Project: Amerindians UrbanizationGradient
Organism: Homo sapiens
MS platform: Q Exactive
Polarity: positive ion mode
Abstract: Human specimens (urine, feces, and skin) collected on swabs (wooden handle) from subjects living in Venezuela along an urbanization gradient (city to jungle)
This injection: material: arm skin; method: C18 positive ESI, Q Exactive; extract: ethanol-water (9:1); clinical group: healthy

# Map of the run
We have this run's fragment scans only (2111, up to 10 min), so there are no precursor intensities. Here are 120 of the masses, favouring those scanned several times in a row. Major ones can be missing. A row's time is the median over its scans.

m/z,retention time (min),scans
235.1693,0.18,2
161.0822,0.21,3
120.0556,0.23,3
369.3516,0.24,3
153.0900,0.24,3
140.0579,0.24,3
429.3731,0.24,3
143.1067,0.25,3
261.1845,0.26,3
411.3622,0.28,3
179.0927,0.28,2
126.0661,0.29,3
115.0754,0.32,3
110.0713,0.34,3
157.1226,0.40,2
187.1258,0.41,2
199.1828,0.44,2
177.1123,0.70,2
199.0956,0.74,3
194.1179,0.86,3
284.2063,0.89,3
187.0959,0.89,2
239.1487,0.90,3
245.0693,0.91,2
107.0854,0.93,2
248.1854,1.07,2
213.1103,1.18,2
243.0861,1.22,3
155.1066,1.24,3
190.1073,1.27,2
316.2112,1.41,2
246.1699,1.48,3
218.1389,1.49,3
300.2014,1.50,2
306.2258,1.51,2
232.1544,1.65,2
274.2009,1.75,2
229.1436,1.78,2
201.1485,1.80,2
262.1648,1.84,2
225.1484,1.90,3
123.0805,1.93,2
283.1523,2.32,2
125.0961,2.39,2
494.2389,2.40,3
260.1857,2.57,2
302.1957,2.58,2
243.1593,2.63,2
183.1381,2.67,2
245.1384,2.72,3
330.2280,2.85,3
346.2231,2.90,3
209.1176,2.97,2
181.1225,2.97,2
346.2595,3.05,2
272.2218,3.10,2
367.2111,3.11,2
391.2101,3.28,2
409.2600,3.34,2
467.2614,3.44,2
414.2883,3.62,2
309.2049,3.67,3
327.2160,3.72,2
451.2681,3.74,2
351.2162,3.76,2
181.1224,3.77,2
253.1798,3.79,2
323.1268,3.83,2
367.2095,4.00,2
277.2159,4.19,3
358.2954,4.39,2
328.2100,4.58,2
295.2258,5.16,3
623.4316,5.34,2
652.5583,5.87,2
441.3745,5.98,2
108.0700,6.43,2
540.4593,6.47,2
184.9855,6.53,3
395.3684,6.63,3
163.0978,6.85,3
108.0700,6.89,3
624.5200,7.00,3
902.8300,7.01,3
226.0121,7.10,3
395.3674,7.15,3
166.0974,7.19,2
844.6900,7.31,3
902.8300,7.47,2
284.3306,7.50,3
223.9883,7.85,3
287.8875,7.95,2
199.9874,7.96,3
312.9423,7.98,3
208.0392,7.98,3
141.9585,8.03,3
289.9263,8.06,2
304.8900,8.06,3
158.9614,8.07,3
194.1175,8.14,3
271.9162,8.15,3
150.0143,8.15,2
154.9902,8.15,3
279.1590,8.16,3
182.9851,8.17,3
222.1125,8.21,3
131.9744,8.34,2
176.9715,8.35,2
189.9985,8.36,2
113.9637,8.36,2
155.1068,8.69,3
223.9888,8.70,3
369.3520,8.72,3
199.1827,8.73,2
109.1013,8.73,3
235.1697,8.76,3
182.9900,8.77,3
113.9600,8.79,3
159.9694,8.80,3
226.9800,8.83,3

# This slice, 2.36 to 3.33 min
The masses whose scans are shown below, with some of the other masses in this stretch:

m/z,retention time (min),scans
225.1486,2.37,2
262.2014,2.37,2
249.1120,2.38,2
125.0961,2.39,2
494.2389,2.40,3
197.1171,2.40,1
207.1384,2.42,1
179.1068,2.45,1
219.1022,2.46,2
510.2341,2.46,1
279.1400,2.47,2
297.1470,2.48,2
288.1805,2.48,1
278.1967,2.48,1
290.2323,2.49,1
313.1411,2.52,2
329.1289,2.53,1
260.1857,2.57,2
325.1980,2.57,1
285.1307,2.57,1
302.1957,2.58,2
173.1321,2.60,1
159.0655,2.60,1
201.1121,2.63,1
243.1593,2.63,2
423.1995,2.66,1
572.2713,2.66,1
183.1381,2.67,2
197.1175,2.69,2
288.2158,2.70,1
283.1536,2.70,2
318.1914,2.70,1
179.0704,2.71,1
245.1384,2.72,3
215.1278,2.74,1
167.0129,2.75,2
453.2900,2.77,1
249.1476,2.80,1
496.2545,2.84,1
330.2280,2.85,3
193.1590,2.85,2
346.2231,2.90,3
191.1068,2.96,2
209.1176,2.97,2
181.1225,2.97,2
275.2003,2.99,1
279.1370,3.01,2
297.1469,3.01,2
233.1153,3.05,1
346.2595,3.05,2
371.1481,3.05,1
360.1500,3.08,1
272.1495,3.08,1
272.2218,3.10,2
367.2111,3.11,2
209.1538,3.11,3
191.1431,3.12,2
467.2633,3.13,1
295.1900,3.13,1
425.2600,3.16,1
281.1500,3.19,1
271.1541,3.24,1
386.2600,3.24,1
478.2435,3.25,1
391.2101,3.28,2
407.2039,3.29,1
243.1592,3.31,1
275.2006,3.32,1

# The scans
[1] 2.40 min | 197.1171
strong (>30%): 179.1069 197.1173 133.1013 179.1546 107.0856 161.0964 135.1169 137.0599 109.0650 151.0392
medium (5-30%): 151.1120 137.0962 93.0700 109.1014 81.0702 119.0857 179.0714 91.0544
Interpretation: Likely Loliolide, CC1(C)CC(O)CC2(C)OC(=O)C=C12 (C11H16O3, [M+H]+). Estimated probability 0.80. Likely class: Benzofurans.
Peaks:
81.0702 C6H9+ (C5H8O3 lost)
91.0544 C7H7+ (C4H10O3 lost)
93.0700 C7H9+ (C4H8O3 lost)
107.0856 C8H11+ (C3H6O3 lost)
109.0650 C7H9O+ (C4H8O2 lost)
109.1014 C8H13+ (C3H4O3 lost)
119.0857 C9H11+ (C2H6O3 lost)
135.1169 C10H15+ (CH2O3 lost)
137.0599 C8H9O2+ (C3H8O lost)
137.0962 C9H13O+ (C2H4O2 lost)
151.1120 C10H15O+ (CH2O2 lost)
161.0964 C11H13O+ (2 H2O lost)
179.1069 C11H15O2+ (H2O lost)
197.1173 C11H17O3+ (precursor)
Structure candidates for C11H16O3 [M+H]+, most likely first:
Loliolide, CC1(C)CC(O)CC2(C)OC(=O)C=C12, p=0.80
not listed, p=0.20

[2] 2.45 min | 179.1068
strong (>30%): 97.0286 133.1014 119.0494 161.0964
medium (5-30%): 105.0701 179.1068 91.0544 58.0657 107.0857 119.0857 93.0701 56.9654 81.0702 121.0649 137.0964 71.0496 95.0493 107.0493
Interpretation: Appears at about the same time as scan 1, and together they fit one molecule, C11H16O3, as [M+H]+ there and [M+H-H2O]+ here. The ion is then C11H15O2+.
Peaks:
71.0496 C4H7O+ (C7H8O lost)
81.0702 C6H9+ (C5H6O2 lost)
91.0544 C7H7+ (C4H8O2 lost)
93.0701 C7H9+ (C4H6O2 lost)
95.0493 C6H7O+ (C5H8O lost)
97.0286 C5H5O2+ (C6H10 lost)
105.0701 C8H9+ (C3H6O2 lost)
107.0493 C7H7O+ (C4H8O lost)
107.0857 C8H11+ (C3H4O2 lost)
119.0494 C8H7O+ (C3H8O lost)
119.0857 C9H11+ (C2H4O2 lost)
121.0649 C8H9O+ (C3H6O lost)
137.0964 C9H13O+ (C2H2O lost)
161.0964 C11H13O+ (H2O lost)
179.1068 C11H15O2+ (precursor)

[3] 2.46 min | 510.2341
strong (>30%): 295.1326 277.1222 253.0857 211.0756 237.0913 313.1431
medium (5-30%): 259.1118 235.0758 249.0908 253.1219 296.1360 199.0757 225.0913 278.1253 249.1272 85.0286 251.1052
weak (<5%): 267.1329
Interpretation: Likely formula C25H32O10 ([M+NH4]+, ion C25H36NO10+). Estimated probability 1.00.
Peaks:
85.0286 C4H5O2+
199.0757 C13H11O2+
211.0756 C14H11O2+
225.0913 C15H13O2+
235.0758 C16H11O2+
237.0913 C16H13O2+
249.0908 C17H13O2+
249.1272 C18H17O+
253.0857 C16H13O3+
253.1219 C17H17O2+
259.1118 C19H15O+
277.1222 C19H17O2+
313.1431 C19H21O4+ (C6H15NO6 lost)

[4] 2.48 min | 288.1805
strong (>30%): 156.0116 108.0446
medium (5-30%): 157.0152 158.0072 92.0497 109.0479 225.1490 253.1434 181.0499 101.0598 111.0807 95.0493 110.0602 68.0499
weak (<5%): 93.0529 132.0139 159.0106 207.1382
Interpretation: Tentative composition C14H26NO5+. This scan alone may not settle the call.

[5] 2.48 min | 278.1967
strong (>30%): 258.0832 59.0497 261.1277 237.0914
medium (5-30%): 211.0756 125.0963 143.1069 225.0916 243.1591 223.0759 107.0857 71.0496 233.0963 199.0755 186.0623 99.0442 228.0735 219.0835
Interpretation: Mass differences fit H2O + NH3 to 243.1591. Small ions: 71.0496 C4H7O+, 59.0497 C3H7O+.

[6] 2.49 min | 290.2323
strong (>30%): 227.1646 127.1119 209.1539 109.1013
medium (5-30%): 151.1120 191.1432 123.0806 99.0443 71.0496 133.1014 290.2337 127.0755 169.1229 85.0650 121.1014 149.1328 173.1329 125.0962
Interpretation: Likely formula C15H28O4 ([M+NH4]+, ion C15H32NO4+). Estimated probability 0.85.
Peaks:
71.0496 C4H7O+
85.0650 C5H9O+
99.0443 C5H7O2+
109.1013 C8H13+
127.0755 C7H11O2+
127.1119 C8H15O+ (C7H17NO3 lost)
149.1328 C11H17+
151.1120 C10H15O+
173.1329 C13H17+
191.1432 C13H19O+
209.1539 C13H21O2+
227.1646 C13H23O3+
290.2337 C15H32NO4+ (precursor)

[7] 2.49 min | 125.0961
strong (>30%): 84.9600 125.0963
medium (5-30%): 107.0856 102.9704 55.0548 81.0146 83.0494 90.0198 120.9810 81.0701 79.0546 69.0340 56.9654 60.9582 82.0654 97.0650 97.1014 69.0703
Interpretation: Likely formula C8H12O ([M+H]+, ion C8H13O+). Much of the strong signal is not assigned to this ion.

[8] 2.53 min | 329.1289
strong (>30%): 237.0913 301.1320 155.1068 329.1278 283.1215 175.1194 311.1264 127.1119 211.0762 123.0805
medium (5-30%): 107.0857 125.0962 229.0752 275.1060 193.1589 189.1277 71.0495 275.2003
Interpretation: Reads as metal adduct ion. This scan alone may not settle the call. Estimated probability 0.60.

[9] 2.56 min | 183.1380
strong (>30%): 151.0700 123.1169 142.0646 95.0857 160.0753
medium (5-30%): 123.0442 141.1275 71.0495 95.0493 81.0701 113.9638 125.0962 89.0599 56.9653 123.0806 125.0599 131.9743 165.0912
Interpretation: Likely formula C11H18O2 ([M+H]+, ion C11H19O2+). Much of the strong signal is not assigned to this ion.

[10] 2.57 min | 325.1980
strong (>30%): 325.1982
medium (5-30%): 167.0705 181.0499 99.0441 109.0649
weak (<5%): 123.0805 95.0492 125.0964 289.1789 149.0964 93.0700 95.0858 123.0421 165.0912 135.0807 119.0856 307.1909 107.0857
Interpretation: Small ions: 119.0856 C9H11+, 107.0857 C8H11+, 95.0858 C7H11+, 93.0700 C7H9+.

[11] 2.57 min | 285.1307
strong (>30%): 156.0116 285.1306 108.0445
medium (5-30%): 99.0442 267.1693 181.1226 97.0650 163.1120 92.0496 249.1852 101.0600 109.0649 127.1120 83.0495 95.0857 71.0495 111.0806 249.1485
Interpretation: Ion formula C12H22NaO6+; adduct and structure open. This ion alone may not settle the call.

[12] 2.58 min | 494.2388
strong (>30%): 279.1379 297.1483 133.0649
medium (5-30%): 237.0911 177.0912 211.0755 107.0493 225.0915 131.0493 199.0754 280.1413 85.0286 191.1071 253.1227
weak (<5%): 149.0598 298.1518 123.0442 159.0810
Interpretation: Likely formula C25H32O9 ([M+NH4]+, ion C25H36NO9+). Estimated probability 0.97. Likely class: Lignan glycosides.
Peaks:
85.0286 C4H5O2+
107.0493 C7H7O+
123.0442 C7H7O2+
131.0493 C9H7O+
133.0649 C9H9O+
149.0598 C9H9O2+
159.0810 C11H11O+
177.0912 C11H13O2+
191.1071 C12H15O2+
199.0754 C13H11O2+
211.0755 C14H11O2+
225.0915 C15H13O2+
237.0911 C16H13O2+
253.1227 C17H17O2+
297.1483 C19H21O3+ (C6H15NO6 lost)
Structure candidates for C25H32O9 [M+NH4]+, most likely first:
OCC1OC(Oc2ccc3cc2Oc2ccc(cc2)CCC(O)CC(O)CC3)C(O)C(O)C1O (in silico), p=0.10
not listed, p=0.90

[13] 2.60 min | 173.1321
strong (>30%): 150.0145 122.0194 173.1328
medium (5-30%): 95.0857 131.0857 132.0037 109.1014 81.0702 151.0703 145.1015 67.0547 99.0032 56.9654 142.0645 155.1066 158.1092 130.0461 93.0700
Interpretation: Tentative composition C13H17+. Much of the strong signal is not assigned to this ion.

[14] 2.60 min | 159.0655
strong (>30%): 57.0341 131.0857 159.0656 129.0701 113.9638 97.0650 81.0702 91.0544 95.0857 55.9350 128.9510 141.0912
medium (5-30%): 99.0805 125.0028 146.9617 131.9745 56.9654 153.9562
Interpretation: Likely formula C7H10O4 ([M+H]+, ion C7H11O4+). Much of the strong signal is not assigned to this ion.

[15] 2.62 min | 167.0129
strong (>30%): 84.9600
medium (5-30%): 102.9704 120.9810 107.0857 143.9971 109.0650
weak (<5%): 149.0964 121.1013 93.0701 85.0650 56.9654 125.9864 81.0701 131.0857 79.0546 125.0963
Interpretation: Reads as inorganic or metal-containing ion. Estimated probability 0.80.

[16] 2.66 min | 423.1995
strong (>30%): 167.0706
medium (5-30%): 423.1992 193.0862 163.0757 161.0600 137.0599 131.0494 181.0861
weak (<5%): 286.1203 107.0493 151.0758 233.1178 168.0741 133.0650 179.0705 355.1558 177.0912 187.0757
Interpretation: Tentatively 5,5'-Dimethoxysecoisolariciresinol, COc1cc(CC(CO)C(CO)Cc2cc(OC)c(O)c(OC)c2)cc(OC)c1O (C22H30O8, [M+H]+). Estimated probability 0.56. Likely class: Dibenzylbutane lignans.
Peaks:
107.0493 C7H7O+
131.0494 C9H7O+
137.0599 C8H9O2+
151.0758 C9H11O2+
161.0600 C10H9O2+
163.0757 C10H11O2+
167.0706 C9H11O3+
181.0861 C10H13O3+
193.0862 C11H13O3+
233.1178 C14H17O3+ (C8H14O5 lost)
423.1992 C22H31O8+ (precursor)
Structure candidates for C22H30O8 [M+H]+, most likely first:
5,5'-Dimethoxysecoisolariciresinol, COc1cc(CC(CO)C(CO)Cc2cc(OC)c(O)c(OC)c2)cc(OC)c1O, p=0.56
COc1cc(CC(O)C(O)CC(O)CCc2cc(OC)c(O)c(OC)c2)ccc1O, p=0.04
not listed, p=0.40

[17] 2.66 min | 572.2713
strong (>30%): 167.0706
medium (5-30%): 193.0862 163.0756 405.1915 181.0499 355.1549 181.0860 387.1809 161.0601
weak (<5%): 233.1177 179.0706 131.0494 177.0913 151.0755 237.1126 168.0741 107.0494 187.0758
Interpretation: Tentatively Ssioriside, COc1cc(CC(CO)C(COC2OCC(O)C(O)C2O)Cc2cc(OC)c(O)c(OC)c2)cc(OC)c1O or a related isomer (C27H38O12, [M+NH4]+). Estimated probability 0.69. Likely class: Lignan glycosides.
Peaks:
131.0494 C9H7O+
151.0755 C9H11O2+
161.0601 C10H9O2+
163.0756 C10H11O2+
167.0706 C9H11O3+
177.0913 C11H13O2+
179.0706 C10H11O3+
181.0499 C9H9O4+
181.0860 C10H13O3+
193.0862 C11H13O3+
233.1177 C14H17O3+
405.1915 C22H29O7+ (C5H13NO5 lost)

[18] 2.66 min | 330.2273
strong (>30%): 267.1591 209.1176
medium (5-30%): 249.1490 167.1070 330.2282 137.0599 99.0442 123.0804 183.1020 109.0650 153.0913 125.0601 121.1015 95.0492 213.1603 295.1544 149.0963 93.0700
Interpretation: Likely formula C17H28O5 ([M+NH4]+, ion C17H32NO5+). Estimated probability 0.84.
Peaks:
93.0700 C7H9+
95.0492 C6H7O+
99.0442 C5H7O2+
109.0650 C7H9O+
125.0601 C7H9O2+
137.0599 C8H9O2+
149.0963 C10H13O+
153.0913 C9H13O2+ (C8H19NO3 lost)
167.1070 C10H15O2+ (C7H17NO3 lost)
183.1020 C10H15O3+ (C7H17NO2 lost)
249.1490 C15H21O3+
267.1591 C15H23O4+
330.2282 C17H32NO5+ (precursor)
Structure candidates for C17H28O5 [M+NH4]+, most likely first:
Arteether, CCOC1OC2OC3(C)CCC4C(C)CCC(C1C)C24OO3, p=0.22
not listed, p=0.78

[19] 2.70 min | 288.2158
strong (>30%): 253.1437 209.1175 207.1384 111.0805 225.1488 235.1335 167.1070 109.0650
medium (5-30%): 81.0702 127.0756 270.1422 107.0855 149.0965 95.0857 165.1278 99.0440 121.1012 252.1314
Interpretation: Tentative composition C15H30NO4+. This scan alone may not settle the call. Estimated probability 0.65.
Peaks:
81.0702 C6H9+
95.0857 C7H11+ (C8H19NO4 lost)
99.0440 C5H7O2+ (C10H23NO2 lost)
107.0855 C8H11+
109.0650 C7H9O+
111.0805 C7H11O+ (C8H19NO3 lost)
127.0756 C7H11O2+ (C8H19NO2 lost)
149.0965 C10H13O+
207.1384 C13H19O2+
225.1488 C13H21O3+

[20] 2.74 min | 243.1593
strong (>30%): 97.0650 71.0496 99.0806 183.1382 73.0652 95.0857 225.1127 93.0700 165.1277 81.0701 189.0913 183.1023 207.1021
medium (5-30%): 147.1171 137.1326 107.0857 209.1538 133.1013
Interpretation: Likely formula C13H22O4 ([M+H]+, ion C13H23O4+). Estimated probability 0.89.
Peaks:
71.0496 C4H7O+ (C9H16O3 lost)
73.0652 C4H9O+ (C9H14O3 lost)
81.0701 C6H9+ (C7H14O4 lost)
93.0700 C7H9+ (C6H14O4 lost)
95.0857 C7H11+ (C6H12O4 lost)
97.0650 C6H9O+ (C7H14O3 lost)
99.0806 C6H11O+ (C7H12O3 lost)
107.0857 C8H11+ (C5H12O4 lost)
137.1326 C10H17+ (C3H6O4 lost)
147.1171 C11H15+
165.1277 C11H17O+ (C2H6O3 lost)
183.1023 C10H15O3+ (C3H8O lost)
183.1382 C11H19O2+ (C2H4O2 lost)

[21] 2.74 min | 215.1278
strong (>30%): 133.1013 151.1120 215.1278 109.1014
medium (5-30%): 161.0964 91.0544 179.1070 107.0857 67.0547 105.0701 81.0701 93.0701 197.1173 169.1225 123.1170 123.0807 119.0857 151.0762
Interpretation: Tentatively the lipid FA 11:2;O2 (C11H18O4, [M+H]+). Estimated probability 0.60.
Peaks:
67.0547 C5H7+ (C6H12O4 lost)
81.0701 C6H9+ (C5H10O4 lost)
91.0544 C7H7+
93.0701 C7H9+ (C4H10O4 lost)
105.0701 C8H9+
107.0857 C8H11+ (C3H8O4 lost)
109.1014 C8H13+ (C3H6O4 lost)
119.0857 C9H11+
123.1170 C9H15+ (C2H4O4 lost)
151.0762 C9H11O2+
151.1120 C10H15O+ (CH2O2 + H2O lost)
161.0964 C11H13O+ (3 H2O lost)
169.1225 C10H17O2+ (CH2O2 lost)
179.1070 C11H15O2+ (2 H2O lost)
197.1173 C11H17O3+ (H2O lost)
215.1278 C11H19O4+ (precursor)

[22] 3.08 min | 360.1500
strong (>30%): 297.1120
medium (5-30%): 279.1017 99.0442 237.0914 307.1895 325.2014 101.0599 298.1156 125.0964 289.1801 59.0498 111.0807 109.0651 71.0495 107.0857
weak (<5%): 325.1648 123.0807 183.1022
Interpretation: Small ions: 107.0857 C8H11+, 71.0495 C4H7O+, 59.0498 C3H7O+.

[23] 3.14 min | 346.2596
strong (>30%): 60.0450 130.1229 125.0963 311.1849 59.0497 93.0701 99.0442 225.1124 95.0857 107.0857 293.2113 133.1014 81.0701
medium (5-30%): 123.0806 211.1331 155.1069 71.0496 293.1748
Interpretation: Tentative composition C18H36NO5+. This scan alone may not settle the call. Estimated probability 0.79.
Peaks:
59.0497 C3H7O+
71.0496 C4H7O+
81.0701 C6H9+
93.0701 C7H9+
95.0857 C7H11+
99.0442 C5H7O2+
107.0857 C8H11+
155.1069 C9H15O2+ (C9H21NO3 lost)
293.2113 C18H29O3+ (2 H2O + NH3 lost)

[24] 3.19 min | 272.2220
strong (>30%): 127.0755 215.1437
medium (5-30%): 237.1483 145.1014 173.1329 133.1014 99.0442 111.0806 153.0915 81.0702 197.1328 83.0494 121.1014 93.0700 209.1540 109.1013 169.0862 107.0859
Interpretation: Likely formula C15H26O3 ([M+NH4]+, ion C15H30NO3+). Estimated probability 0.81.
Peaks:
81.0702 C6H9+ (C9H21NO3 lost)
83.0494 C5H7O+ (C10H23NO2 lost)
93.0700 C7H9+
99.0442 C5H7O2+ (C10H23NO lost)
107.0859 C8H11+
109.1013 C8H13+ (C7H17NO3 lost)
111.0806 C7H11O+ (C8H19NO2 lost)
127.0755 C7H11O2+ (C8H19NO lost)
145.1014 C11H13+
173.1329 C13H17+
209.1540 C13H21O2+

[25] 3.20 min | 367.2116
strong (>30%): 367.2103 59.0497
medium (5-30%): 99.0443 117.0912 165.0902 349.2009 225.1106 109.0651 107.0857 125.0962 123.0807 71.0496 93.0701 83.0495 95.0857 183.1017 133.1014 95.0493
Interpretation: Tentative composition C20H31O6+. This scan alone may not settle the call. Estimated probability 0.65.
Peaks:
59.0497 C3H7O+
71.0496 C4H7O+
83.0495 C5H7O+
93.0701 C7H9+
95.0493 C6H7O+
95.0857 C7H11+
99.0443 C5H7O2+
107.0857 C8H11+
109.0651 C7H9O+
117.0912 C6H13O2+
165.0902 C10H13O2+
183.1017 C10H15O3+ (C10H16O3 lost)
349.2009 C20H29O5+ (H2O lost)
367.2103 C20H31O6+ (precursor)

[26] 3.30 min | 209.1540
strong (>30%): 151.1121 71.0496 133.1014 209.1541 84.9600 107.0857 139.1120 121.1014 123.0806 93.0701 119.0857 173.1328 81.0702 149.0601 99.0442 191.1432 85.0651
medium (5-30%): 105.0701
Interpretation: Likely formula C13H20O2 ([M+H]+, ion C13H21O2+). Estimated probability 0.78.
Peaks:
71.0496 C4H7O+ (C9H14O lost)
81.0702 C6H9+ (C7H12O2 lost)
85.0651 C5H9O+ (C8H12O lost)
93.0701 C7H9+ (C6H12O2 lost)
99.0442 C5H7O2+ (C8H14 lost)
105.0701 C8H9+ (C5H12O2 lost)
107.0857 C8H11+ (C5H10O2 lost)
119.0857 C9H11+ (C4H10O2 lost)
139.1120 C9H15O+ (C4H6O lost)
151.1121 C10H15O+ (C3H6O lost)
173.1328 C13H17+ (2 H2O lost)
191.1432 C13H19O+ (H2O lost)
209.1541 C13H21O2+ (precursor)
Structure candidates for C13H20O2 [M+H]+, most likely first:
CC(=O)C=CC12OC1(C)CCCC2(C)C, p=0.10
CC(=O)C=CC1C(C)=CC(O)CC1(C)C, p=0.06
not listed, p=0.84

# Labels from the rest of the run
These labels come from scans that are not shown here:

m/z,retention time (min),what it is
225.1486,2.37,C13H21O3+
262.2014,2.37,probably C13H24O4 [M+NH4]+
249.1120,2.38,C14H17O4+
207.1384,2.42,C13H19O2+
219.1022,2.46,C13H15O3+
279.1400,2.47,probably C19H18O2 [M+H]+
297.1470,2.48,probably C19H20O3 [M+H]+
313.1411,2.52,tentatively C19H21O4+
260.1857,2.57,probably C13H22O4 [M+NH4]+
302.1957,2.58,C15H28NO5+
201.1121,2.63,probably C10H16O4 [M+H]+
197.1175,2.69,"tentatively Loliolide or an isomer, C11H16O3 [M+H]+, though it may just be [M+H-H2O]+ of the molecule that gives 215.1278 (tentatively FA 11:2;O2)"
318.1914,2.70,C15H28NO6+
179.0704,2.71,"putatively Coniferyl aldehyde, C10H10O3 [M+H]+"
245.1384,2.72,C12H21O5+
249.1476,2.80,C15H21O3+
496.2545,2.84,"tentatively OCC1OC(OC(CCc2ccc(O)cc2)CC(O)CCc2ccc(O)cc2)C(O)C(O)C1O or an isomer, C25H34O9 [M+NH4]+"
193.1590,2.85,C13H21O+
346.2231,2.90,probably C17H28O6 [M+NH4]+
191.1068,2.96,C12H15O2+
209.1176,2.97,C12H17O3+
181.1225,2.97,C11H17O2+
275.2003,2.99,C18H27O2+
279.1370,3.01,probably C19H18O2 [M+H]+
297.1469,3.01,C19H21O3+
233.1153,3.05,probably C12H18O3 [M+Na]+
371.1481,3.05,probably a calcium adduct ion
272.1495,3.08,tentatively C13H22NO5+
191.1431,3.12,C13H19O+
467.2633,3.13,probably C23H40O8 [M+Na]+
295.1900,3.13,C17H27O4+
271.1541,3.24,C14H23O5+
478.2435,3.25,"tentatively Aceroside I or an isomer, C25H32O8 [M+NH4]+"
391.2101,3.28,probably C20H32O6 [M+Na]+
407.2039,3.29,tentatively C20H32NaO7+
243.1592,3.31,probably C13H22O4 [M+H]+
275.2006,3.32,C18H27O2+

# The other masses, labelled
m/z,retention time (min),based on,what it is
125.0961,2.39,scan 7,probably C8H12O [M+H]+ (the spectrum may be mixed)
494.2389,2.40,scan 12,probably C25H32O9 [M+NH4]+
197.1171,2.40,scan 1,"likely Loliolide, C11H16O3 [M+H]+"
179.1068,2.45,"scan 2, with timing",probably [M+H-H2O]+ of the molecule that gives 197.1171 (likely Loliolide)
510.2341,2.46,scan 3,probably C25H32O10 [M+NH4]+
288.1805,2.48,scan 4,tentatively C14H26NO5+
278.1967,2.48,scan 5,unknown
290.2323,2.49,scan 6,probably C15H28O4 [M+NH4]+
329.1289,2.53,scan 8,probably a metal adduct ion
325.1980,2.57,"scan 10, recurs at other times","unknown (perhaps background, or a peak's tail)"
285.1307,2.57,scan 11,probably C12H22NaO6+
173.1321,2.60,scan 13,tentatively C13H17+ (the spectrum may be mixed)
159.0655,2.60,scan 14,probably C7H10O4 [M+H]+ (the spectrum may be mixed)
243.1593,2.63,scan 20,probably C13H22O4 [M+H]+
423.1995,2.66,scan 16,"tentatively 5,5'-Dimethoxysecoisolariciresinol, C22H30O8 [M+H]+"
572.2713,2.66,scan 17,"tentatively Ssioriside or an isomer, C27H38O12 [M+NH4]+"
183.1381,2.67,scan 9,probably C11H18O2 [M+H]+ (the spectrum may be mixed)
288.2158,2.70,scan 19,tentatively C15H30NO4+
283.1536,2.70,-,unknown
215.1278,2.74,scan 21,"tentatively FA 11:2;O2, C11H18O4 [M+H]+"
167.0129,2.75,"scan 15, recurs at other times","probably an inorganic or metal-containing ion (perhaps background, or a peak's tail)"
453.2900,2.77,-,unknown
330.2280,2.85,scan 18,probably C17H28O5 [M+NH4]+
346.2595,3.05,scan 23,tentatively C18H36NO5+
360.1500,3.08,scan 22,unknown
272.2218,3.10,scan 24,probably C15H26O3 [M+NH4]+
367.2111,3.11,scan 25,tentatively C20H31O6+
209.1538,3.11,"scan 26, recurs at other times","probably C13H20O2 [M+H]+ (perhaps background, or a peak's tail)"
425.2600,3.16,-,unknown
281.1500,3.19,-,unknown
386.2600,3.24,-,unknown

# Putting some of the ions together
- At 2.40 min, 2 masses probably come from one molecule, likely Loliolide (C11H16O3): 197.1171 [M+H]+ and 179.1068 [M+H-H2O]+.